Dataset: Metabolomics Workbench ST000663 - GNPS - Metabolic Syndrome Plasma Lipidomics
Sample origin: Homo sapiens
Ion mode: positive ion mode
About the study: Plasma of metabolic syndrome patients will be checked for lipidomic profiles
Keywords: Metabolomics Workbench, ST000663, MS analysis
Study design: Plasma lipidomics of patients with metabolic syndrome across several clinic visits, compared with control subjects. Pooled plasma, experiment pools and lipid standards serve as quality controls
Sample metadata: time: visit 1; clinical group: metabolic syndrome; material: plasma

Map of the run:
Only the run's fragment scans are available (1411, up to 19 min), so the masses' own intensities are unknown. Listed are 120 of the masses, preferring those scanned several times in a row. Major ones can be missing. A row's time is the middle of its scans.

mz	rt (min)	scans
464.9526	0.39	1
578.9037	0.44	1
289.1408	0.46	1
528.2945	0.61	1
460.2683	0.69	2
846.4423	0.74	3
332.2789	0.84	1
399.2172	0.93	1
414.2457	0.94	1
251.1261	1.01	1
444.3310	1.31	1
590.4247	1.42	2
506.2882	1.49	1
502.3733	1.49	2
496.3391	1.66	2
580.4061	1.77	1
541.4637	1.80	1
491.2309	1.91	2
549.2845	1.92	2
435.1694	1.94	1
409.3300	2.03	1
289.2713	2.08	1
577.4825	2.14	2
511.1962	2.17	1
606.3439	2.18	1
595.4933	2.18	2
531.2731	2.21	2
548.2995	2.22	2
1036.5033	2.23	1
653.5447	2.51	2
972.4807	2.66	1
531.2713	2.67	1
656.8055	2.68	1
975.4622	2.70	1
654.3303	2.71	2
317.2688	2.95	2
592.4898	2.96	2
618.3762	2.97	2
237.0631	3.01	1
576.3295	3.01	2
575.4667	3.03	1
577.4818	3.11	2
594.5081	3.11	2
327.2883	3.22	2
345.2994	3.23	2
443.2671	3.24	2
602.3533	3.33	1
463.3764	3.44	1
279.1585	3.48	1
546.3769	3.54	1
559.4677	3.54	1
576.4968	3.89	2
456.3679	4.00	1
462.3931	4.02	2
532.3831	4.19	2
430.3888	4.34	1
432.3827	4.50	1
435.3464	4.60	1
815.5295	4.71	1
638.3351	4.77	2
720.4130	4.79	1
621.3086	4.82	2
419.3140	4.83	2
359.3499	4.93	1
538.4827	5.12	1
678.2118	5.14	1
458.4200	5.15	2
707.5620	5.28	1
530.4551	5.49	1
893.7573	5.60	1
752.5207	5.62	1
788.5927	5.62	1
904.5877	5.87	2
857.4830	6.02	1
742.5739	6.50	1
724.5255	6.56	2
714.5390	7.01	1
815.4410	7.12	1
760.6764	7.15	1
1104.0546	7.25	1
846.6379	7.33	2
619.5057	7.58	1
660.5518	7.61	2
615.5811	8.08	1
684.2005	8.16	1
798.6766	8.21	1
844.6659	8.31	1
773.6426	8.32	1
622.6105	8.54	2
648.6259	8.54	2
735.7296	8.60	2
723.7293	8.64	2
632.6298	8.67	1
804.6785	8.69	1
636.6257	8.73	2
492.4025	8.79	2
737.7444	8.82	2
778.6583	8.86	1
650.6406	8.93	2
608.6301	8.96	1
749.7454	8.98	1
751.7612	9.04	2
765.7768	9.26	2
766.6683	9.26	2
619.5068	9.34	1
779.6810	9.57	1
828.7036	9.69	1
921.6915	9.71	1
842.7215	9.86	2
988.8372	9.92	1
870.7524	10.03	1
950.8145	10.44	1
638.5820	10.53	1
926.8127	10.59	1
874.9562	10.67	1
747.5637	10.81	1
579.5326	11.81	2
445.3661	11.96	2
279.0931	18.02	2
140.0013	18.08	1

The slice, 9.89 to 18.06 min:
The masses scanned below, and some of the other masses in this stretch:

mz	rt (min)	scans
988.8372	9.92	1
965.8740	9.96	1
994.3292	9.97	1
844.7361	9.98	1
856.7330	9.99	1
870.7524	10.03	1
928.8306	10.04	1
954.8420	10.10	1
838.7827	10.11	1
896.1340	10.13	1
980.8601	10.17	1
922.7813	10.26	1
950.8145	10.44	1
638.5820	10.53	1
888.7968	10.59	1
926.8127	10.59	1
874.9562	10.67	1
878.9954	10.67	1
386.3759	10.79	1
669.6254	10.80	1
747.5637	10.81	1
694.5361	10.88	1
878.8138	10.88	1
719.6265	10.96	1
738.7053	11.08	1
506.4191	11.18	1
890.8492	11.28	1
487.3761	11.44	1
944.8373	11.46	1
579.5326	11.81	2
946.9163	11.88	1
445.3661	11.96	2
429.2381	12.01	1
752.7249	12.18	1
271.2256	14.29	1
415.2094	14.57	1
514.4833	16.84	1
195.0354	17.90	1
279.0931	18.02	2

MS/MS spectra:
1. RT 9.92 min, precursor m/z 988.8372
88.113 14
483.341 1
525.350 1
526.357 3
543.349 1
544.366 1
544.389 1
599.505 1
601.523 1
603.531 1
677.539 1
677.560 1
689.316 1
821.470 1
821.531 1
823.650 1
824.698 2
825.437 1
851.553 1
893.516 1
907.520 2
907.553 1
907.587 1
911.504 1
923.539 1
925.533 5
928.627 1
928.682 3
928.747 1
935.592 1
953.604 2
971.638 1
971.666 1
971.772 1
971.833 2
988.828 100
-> Tentative composition C64H110NO6+. A better scan would help confirm this.

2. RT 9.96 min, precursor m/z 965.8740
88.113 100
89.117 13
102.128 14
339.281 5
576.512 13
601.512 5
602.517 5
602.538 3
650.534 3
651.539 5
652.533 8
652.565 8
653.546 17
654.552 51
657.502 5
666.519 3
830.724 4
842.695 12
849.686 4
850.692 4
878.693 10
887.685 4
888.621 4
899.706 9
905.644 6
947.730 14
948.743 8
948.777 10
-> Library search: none. No formula scored well. Low-mass fragments fit 102.128 C6H16N+, 88.113 C5H14N+.

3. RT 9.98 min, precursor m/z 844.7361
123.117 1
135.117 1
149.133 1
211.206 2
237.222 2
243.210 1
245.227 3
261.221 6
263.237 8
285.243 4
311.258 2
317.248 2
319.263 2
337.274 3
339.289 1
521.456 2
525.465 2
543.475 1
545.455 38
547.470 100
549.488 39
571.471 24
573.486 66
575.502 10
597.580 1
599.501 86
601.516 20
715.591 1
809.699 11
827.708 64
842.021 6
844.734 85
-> Lipid: TG 50:4 (C53H94O6, [M+NH4]+).
Peak formulas, by exact mass: 844.734 = C53H98NO6+ precursor; 827.708 = C53H95O6+ (loss of NH3); 809.699 = C53H93O5+ (loss of H2O + NH3); 601.516 = C39H69O4+; 599.501 = C39H67O4+; 575.502 = C37H67O4+; 573.486 = C37H65O4+; 571.471 = C37H63O4+; 549.488 = C35H65O4+; 547.470 = C35H63O4+; 545.455 = C35H61O4+; 263.237 = C18H31O+; 261.221 = C18H29O+

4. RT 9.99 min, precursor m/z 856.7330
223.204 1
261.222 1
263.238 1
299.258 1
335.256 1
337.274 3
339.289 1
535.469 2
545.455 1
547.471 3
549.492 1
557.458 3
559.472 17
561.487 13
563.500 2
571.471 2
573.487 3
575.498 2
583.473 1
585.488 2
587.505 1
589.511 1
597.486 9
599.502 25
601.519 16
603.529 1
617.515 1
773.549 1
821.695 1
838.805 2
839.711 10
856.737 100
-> triacylglycerol; TG 51:5; C54H94O6; [M+NH4]+.
Peak formulas, by exact mass: 856.737 = C54H98NO6+ precursor; 839.711 = C54H95O6+ (loss of NH3); 617.515 = C39H69O5+; 601.519 = C39H69O4+; 599.502 = C39H67O4+; 597.486 = C39H65O4+; 587.505 = C38H67O4+; 585.488 = C38H65O4+; 583.473 = C38H63O4+; 573.487 = C37H65O4+; 571.471 = C37H63O4+; 561.487 = C36H65O4+; 559.472 = C36H63O4+; 557.458 = C36H61O4+; 547.471 = C35H63O4+; 545.455 = C35H61O4+; 535.469 = C34H63O4+; 339.289 = C21H39O3+; 337.274 = C21H37O3+; 263.238 = C18H31O+; 261.222 = C18H29O+

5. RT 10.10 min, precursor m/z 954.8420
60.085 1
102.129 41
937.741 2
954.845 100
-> Tentative composition C61H110NO6+. The selected precursor is its M+2 isotope peak.

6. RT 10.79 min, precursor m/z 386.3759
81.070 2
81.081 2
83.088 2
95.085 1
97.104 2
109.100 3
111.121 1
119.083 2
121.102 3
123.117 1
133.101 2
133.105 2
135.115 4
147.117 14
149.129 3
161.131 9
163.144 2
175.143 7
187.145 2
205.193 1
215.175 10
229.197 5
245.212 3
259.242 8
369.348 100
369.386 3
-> Tentative composition C27H48N+. Another ion of the same compound would help confirm this.

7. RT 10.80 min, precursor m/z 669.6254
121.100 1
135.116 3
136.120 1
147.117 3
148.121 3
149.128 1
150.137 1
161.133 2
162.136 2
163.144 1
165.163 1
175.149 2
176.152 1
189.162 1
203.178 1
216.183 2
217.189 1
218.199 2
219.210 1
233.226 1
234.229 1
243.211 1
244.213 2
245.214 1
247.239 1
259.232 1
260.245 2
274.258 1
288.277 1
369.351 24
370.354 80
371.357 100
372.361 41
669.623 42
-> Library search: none. Ranked ion formulas (unconfirmed): C44H81N2O2+, score 0.14.

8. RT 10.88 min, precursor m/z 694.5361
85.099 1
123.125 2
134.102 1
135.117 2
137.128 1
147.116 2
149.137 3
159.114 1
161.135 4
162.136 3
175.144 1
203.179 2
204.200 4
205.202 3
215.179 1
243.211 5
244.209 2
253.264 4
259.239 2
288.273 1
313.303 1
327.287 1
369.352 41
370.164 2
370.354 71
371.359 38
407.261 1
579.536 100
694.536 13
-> Tentative composition C37H77NO8P+. A better scan would help confirm this.

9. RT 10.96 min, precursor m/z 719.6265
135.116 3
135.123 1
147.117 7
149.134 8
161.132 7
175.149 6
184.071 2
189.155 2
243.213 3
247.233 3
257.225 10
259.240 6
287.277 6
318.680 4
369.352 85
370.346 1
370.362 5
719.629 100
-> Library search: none. Ranked ion formulas (unconfirmed): C44H83N2O5+, score 0.46. Low-mass fragments fit 161.132 C12H17+, 149.134 C11H17+, 147.117 C11H15+.

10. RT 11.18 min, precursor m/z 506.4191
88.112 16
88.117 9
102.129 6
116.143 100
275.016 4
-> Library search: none. Ranked ion formulas (unconfirmed): C31H56NO4+, score 0.39. Low-mass fragments fit 116.143 C7H18N+, 88.112 C5H14N+.

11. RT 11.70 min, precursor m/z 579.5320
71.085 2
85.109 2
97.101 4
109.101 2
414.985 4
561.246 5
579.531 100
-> Tentative composition C37H71O4+.

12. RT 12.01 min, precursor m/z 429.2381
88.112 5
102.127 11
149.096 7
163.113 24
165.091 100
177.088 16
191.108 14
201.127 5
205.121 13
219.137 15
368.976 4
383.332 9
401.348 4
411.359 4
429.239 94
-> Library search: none. Ranked ion formulas (unconfirmed): C24H33N2O5+, score 0.18. Low-mass fragments fit 163.113 C11H15O+, 102.127 C6H16N+, 88.112 C5H14N+.

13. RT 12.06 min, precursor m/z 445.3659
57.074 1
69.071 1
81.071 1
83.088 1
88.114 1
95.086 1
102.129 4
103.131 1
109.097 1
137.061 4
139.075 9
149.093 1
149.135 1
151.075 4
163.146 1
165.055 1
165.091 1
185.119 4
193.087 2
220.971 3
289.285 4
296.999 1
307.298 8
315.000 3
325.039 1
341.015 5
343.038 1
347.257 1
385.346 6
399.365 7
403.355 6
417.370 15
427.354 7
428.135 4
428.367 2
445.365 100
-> Tentative composition C29H49O3+. A better scan would help confirm this.

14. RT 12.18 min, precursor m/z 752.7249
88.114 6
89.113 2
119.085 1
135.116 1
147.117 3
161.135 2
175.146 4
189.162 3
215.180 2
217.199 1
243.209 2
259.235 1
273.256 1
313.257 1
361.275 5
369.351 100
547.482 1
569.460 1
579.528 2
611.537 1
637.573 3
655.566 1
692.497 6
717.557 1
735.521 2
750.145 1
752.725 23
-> Lipid: CE 24:1 (C51H90O2, [M+NH4]+).
Peak formulas, by exact mass: 752.725 = C51H94NO2+ precursor; 369.351 = C27H45+

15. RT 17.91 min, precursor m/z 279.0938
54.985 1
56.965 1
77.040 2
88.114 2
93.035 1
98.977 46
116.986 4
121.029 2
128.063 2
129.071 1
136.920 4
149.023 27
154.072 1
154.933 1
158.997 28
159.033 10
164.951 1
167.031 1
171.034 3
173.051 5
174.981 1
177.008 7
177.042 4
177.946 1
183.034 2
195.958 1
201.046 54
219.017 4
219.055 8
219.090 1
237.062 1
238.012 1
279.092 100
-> [M+H]+ of C18H15OP: Triphenylphosphine oxide, O=P(c1ccccc1)(c1ccccc1)c1ccccc1, or an isomer much like it.

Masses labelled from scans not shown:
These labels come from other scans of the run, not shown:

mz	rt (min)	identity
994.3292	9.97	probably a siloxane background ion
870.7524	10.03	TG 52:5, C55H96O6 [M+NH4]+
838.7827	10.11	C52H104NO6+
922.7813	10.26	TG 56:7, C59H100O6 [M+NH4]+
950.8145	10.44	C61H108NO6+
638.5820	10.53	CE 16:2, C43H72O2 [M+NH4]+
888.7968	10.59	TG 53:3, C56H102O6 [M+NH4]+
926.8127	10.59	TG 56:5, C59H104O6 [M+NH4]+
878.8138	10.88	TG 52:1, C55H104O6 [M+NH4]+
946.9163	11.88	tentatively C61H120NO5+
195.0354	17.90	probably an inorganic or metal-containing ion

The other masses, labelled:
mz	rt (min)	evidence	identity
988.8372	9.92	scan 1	tentatively C64H110NO6+
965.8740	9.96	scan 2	unknown
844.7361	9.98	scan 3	TG 50:4, C53H94O6 [M+NH4]+
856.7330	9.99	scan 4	TG 51:5, C54H94O6 [M+NH4]+
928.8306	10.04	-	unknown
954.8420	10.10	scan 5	perhaps an isotope peak of C61H110NO6+
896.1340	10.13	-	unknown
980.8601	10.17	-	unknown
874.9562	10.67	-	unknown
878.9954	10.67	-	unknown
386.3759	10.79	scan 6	tentatively C27H48N+
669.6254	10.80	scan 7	unknown
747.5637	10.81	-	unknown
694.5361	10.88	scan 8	tentatively C37H77NO8P+
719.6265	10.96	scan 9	unknown
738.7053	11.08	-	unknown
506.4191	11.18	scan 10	unknown
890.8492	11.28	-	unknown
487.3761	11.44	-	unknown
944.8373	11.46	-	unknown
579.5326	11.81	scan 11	tentatively C37H71O4+
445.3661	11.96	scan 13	tentatively C29H49O3+
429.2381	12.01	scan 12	unknown
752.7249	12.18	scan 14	CE 24:1, C51H90O2 [M+NH4]+
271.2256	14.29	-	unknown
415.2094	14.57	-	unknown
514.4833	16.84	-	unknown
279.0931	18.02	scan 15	likely Triphenylphosphine oxide or an isomer, C18H15OP [M+H]+, usually a lab contaminant